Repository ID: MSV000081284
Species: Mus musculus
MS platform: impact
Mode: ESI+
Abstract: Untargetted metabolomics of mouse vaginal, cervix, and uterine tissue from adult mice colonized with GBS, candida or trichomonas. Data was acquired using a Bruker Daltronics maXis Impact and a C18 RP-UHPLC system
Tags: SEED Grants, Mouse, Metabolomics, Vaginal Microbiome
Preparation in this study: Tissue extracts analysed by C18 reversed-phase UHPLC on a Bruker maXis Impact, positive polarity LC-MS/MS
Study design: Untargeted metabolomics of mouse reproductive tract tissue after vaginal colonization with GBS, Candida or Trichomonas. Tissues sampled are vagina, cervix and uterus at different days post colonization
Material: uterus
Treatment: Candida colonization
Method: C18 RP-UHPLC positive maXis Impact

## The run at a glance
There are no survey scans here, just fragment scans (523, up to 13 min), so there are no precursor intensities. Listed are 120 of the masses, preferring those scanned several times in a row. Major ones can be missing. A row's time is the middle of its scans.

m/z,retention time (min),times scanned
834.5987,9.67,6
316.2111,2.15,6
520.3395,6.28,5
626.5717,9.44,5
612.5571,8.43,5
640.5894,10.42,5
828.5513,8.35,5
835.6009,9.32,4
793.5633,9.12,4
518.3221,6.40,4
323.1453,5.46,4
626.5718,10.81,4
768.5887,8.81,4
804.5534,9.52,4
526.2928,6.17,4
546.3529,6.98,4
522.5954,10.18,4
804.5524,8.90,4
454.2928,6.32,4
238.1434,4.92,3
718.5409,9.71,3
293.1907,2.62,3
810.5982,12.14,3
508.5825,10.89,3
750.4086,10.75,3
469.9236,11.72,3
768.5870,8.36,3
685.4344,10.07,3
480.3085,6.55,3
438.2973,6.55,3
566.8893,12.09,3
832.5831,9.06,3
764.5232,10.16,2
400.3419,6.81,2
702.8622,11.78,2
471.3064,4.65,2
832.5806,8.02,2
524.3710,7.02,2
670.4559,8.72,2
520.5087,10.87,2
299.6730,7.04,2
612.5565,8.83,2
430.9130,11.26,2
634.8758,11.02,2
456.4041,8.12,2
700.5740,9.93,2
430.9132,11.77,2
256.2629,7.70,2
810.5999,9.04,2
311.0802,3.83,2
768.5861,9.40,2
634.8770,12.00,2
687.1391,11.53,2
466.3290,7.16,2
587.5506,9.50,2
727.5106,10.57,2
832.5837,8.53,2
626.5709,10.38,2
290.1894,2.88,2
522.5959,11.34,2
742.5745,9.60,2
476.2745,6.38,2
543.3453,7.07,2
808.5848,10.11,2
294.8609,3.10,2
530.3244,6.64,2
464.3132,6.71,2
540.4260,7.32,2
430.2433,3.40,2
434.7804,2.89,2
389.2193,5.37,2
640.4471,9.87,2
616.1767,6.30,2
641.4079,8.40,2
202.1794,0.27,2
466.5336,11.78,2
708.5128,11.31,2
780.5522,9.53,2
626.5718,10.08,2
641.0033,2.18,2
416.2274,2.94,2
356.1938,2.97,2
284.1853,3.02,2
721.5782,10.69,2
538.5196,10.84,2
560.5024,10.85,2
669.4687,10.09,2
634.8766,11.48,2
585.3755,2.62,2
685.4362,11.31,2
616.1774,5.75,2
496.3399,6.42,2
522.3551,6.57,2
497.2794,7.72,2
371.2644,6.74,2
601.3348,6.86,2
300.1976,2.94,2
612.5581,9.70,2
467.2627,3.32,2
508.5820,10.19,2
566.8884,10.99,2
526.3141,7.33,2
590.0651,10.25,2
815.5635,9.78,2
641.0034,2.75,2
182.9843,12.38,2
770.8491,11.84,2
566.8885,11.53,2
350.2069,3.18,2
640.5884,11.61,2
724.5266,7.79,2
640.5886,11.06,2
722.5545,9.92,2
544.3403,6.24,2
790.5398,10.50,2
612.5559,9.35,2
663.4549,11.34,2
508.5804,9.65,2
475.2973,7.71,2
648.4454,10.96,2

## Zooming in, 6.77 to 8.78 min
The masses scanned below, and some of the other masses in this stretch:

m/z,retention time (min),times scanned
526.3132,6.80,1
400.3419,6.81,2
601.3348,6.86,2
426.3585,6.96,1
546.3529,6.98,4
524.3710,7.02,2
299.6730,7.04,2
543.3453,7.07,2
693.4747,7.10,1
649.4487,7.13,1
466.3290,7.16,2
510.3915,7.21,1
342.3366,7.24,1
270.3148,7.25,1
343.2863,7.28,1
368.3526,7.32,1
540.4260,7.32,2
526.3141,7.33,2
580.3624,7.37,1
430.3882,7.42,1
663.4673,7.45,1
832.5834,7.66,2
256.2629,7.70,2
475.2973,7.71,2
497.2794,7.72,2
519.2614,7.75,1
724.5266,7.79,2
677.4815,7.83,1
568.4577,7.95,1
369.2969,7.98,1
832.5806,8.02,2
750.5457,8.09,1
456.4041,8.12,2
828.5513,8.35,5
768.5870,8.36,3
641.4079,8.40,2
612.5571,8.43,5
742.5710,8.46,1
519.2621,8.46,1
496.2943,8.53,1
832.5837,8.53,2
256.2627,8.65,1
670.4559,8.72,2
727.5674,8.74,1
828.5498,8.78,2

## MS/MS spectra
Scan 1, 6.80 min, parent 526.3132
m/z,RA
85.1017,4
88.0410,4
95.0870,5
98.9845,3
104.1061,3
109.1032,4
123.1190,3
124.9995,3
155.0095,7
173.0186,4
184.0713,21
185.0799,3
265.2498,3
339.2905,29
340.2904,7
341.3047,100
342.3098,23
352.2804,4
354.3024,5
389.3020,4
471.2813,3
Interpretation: Composition C24H49NO9P+; not identified further. Likely class: Glycerophospholipids.
Peaks:
- 341.3047 C21H41O3+
- 339.2905 C21H39O3+
- 155.0095 C3H8O5P+
- 85.1017 C6H13+

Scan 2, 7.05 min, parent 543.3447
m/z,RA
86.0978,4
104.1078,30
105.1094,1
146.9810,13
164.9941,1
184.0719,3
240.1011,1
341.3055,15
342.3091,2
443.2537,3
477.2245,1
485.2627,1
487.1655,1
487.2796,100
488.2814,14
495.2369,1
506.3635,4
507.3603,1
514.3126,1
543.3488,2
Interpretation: Tentatively the lipid LPS 18:0 (C24H48NO9P, [M+NH4]+). This ion alone may not settle the call.
Peaks:
- 487.2796 C20H44N2O9P+ loss of C4H8
- 104.1078 C5H14NO+

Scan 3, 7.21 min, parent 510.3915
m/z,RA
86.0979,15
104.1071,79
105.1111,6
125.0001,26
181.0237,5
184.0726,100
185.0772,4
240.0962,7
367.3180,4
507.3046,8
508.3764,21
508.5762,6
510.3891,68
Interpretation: Probably LPC O-18:0, C26H56NO6P, as [M+H]+.
Peaks:
- 510.3891 C26H57NO6P+ precursor
- 367.3180 C23H43O3+
- 125.0001 C2H6O4P+
- 104.1071 C5H14NO+

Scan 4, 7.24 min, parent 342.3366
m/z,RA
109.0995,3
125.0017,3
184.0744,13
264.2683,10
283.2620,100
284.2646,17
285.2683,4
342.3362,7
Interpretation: Likely hexadecanoylcholine, CCCCCCCCCCCCCCCC(=O)OCC[N+](C)(C)C or a close isomer (C21H44NO2, [M]+).
Peaks:
- 342.3362 C21H44NO2+ precursor
- 283.2620 C18H35O2+ loss of C3H9N
- 264.2683 C18H34N+

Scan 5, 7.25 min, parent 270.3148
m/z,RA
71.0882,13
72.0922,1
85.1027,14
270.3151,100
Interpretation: Composition C18H40N+; not identified further. This scan alone may not settle the call.

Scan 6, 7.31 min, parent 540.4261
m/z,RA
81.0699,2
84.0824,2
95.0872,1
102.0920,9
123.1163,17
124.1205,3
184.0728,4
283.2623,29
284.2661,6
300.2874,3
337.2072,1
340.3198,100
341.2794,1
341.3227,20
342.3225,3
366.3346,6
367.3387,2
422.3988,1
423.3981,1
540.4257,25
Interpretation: Likely formula C31H57NO6 ([M+H]+, ion C31H58NO6+). Likely class: Fatty Acyls.
Peaks:
- 540.4257 C31H58NO6+ precursor
- 366.3346 C23H44NO2+
- 340.3198 C21H42NO2+
- 283.2623 C18H35O2+
- 123.1163 C9H15+
- 102.0920 C5H12NO+
Structure candidates for C31H57NO6 [M+H]+, most likely first:
- 23% CCCCCCCCCCCCCCCC(=O)OCCN1C(C)(C)CC(OC(=O)CCC(=O)O)CC1(C)C (in silico)
- 77% something else

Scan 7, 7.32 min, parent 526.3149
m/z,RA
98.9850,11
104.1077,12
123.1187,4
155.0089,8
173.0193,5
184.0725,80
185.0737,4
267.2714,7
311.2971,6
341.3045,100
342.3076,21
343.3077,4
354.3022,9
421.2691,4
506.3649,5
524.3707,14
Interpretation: Tentatively the lipid LPS 18:0 (C24H48NO9P, [M+H]+).
Peaks:
- 354.3022 C21H40NO3+
- 341.3045 C21H41O3+
- 104.1077 C5H14NO+
- 98.9850 H4O4P+

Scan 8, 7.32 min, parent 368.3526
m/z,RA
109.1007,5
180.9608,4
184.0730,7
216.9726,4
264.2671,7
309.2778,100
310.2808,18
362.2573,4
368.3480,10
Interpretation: Likely formula C23H46NO2 ([M]+, ion C23H46NO2+).
Peaks:
- 368.3480 C23H46NO2+ precursor
- 309.2778 C20H37O2+ loss of C3H9N
- 264.2671 C18H34N+
- 109.1007 C8H13+

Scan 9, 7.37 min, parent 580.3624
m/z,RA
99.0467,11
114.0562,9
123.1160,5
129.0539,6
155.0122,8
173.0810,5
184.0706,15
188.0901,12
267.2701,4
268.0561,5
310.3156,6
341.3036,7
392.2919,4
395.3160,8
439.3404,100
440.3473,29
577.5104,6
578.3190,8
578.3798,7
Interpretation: Composition C28H55NO9P+; not identified further. Likely class: Glycerophospholipids.
Peaks:
- 440.3473 C22H51NO5P+
- 439.3404 C26H47O5+
- 395.3160 C24H43O4+
- 392.2919 C20H43NO4P+
- 341.3036 C21H41O3+
- 268.0561 C8H15NO7P+
- 173.0810 C8H13O4+
- 129.0539 C6H9O3+
- 123.1160 C9H15+

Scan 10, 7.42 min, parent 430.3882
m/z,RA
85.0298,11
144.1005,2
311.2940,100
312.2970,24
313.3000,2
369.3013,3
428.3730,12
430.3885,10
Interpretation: Best ion formula, uncertain: C25H52NO4+.
Peaks:
- 430.3885 C25H52NO4+ precursor
- 311.2940 C20H39O2+
Structure candidates for C25H52NO4 [M]+, most likely first:
- 21% bis(2-hydroxyethyl)-methyl-(2-octadecanoyloxyethyl)azanium, CCCCCCCCCCCCCCCCCC(=O)OCC[N+](C)(CCO)CCO
- 79% something else

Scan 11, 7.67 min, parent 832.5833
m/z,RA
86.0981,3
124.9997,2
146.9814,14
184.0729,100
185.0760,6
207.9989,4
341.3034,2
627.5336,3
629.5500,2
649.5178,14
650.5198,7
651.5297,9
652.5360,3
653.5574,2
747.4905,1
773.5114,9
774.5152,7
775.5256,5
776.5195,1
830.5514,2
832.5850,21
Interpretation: Best ion formula, uncertain: C46H84NNaO8P+. Likely class: Glycerophospholipids.
Peaks:
- 832.5850 C46H84NNaO8P+ precursor
- 775.5256 C43H77NaO8P+ loss of C3H7N
- 773.5114 C43H75NaO8P+ loss of C3H9N
- 650.5198 C37H74NNaO4P+
- 146.9814 C2H5NaO4P+

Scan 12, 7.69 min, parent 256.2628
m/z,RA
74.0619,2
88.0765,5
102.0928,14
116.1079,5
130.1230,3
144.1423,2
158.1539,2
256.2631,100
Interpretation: Composition C16H34NO+; not identified further.

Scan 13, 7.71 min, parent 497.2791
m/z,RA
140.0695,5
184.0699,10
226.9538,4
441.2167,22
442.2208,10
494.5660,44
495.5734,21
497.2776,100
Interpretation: Best ion formula, uncertain: C24H41N4O5S+. This scan alone may not settle the call.

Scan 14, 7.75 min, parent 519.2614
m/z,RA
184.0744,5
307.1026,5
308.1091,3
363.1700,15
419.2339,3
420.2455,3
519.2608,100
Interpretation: No confident formula. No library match.

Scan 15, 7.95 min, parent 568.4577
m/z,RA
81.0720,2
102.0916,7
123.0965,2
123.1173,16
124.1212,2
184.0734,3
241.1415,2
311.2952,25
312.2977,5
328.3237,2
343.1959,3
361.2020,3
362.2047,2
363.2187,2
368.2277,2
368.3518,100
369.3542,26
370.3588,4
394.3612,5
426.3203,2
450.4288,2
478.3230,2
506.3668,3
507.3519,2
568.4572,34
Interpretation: Likely formula C33H61NO6 ([M+H]+, ion C33H62NO6+).
Peaks:
- 568.4572 C33H62NO6+ precursor
- 368.3518 C23H46NO2+
- 311.2952 C20H39O2+
- 123.1173 C9H15+
- 102.0916 C5H12NO+
Structure candidates for C33H61NO6 [M+H]+, most likely first:
- 22% CCCCCCCCCCCCCCCCCC(=O)OCCN1C(C)(C)CC(OC(=O)CCC(=O)O)CC1(C)C (in silico)
- 78% something else

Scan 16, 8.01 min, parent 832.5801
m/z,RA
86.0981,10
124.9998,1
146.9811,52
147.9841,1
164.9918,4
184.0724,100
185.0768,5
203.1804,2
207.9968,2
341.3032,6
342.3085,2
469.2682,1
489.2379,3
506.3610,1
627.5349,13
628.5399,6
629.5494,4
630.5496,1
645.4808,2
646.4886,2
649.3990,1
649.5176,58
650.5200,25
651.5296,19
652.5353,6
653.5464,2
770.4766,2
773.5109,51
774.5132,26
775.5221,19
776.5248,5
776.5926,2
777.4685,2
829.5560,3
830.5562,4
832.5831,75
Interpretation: Best ion formula, uncertain: C46H84NNaO8P+. Likely class: Glycerophospholipids.
Peaks:
- 832.5831 C46H84NNaO8P+ precursor
- 775.5221 C43H77NaO8P+ loss of C3H7N
- 774.5132 C43H76NaO8P+•
- 773.5109 C43H75NaO8P+ loss of C3H9N
- 341.3032 C21H41O3+
- 164.9918 C2H7NaO5P+
- 146.9811 C2H5NaO4P+

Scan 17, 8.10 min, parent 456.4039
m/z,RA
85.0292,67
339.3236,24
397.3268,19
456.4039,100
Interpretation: Composition C27H54NO4+; not identified further. Likely class: Fatty Acyls.
Peaks:
- 456.4039 C27H54NO4+ precursor
- 339.3236 C22H43O2+
- 85.0292 C4H5O2+

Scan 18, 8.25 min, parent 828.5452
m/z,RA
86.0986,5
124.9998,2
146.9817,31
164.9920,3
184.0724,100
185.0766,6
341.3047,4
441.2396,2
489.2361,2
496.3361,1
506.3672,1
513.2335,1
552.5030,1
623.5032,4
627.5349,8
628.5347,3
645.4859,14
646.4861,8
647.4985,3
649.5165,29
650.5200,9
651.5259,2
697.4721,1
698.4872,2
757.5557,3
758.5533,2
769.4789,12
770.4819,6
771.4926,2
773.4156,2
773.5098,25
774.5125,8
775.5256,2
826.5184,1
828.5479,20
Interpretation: Best ion formula, uncertain: C46H80NNaO8P+.
Peaks:
- 828.5479 C46H80NNaO8P+ precursor
- 769.4789 C43H71NaO8P+ loss of C3H9N
- 146.9817 C2H5NaO4P+

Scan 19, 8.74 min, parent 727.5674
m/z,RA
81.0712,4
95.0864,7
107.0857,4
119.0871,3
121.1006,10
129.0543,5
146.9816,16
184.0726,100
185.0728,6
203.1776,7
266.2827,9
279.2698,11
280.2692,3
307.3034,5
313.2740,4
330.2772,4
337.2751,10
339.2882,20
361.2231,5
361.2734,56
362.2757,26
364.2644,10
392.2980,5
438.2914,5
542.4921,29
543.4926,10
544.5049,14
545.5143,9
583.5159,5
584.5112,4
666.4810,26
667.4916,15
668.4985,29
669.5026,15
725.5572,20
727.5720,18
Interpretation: Composition C39H81N2NaO6P+; not identified further.
Peaks:
- 727.5720 C39H81N2NaO6P+ precursor
- 668.4985 C36H72NNaO6P+ loss of C3H9N
- 279.2698 C19H35O+
- 266.2827 C18H36N+
- 146.9816 C2H5NaO4P+
- 121.1006 C9H13+
- 107.0857 C8H11+
- 95.0864 C7H11+

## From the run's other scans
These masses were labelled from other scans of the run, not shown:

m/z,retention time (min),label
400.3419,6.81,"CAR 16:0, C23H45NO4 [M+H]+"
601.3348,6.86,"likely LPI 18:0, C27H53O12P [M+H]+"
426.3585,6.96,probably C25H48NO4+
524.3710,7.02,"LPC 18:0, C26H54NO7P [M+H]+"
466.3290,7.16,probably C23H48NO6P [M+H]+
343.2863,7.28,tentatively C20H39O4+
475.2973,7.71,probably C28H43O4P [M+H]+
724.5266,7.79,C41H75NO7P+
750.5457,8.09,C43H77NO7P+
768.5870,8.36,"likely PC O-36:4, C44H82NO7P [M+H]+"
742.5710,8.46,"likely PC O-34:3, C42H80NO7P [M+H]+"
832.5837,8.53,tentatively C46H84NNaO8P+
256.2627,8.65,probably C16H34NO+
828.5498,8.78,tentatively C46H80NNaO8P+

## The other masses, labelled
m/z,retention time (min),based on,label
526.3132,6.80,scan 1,C24H49NO9P+
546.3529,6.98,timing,probably [M+Na]+ of the molecule that gives 524.3710 (LPC 18:0)
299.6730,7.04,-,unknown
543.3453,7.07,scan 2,"tentatively LPS 18:0, C24H48NO9P [M+NH4]+"
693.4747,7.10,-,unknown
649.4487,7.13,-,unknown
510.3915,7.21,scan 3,"likely LPC O-18:0, C26H56NO6P [M+H]+"
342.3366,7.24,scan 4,"likely hexadecanoylcholine or an isomer, C21H44NO2 [M]+"
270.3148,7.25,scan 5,probably C18H40N+
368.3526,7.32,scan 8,probably C23H46NO2 [M]+
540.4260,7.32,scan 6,probably C31H57NO6 [M+H]+
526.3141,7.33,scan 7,"tentatively LPS 18:0, C24H48NO9P [M+H]+"
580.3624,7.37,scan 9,C28H55NO9P+
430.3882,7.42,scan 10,tentatively C25H52NO4+
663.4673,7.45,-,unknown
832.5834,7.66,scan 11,tentatively C46H84NNaO8P+
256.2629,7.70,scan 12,probably C16H34NO+
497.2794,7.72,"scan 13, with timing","tentatively C24H41N4O5S+, though it may just be [M+Na]+ of the molecule that gives 475.2973 (C28H43O4P)"
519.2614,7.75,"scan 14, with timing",probably [M+2Na-H]+ of the molecule that gives 475.2973 (C28H43O4P)
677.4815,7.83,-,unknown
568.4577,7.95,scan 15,probably C33H61NO6 [M+H]+
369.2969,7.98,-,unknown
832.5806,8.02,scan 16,tentatively C46H84NNaO8P+
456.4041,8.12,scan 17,C27H54NO4+
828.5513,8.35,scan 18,tentatively C46H80NNaO8P+
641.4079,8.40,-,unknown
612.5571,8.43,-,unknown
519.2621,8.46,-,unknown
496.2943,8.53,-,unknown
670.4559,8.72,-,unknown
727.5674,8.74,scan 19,C39H81N2NaO6P+

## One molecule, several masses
- At 7.02 min, 2 masses probably come from one molecule, LPC 18:0 (C26H54NO7P): 524.3710 [M+H]+ and 546.3529 [M+Na]+.
- At 7.71 min, 2 masses probably come from one molecule, C28H43O4P: 475.2973 [M+H]+ and 519.2614 [M+2Na-H]+.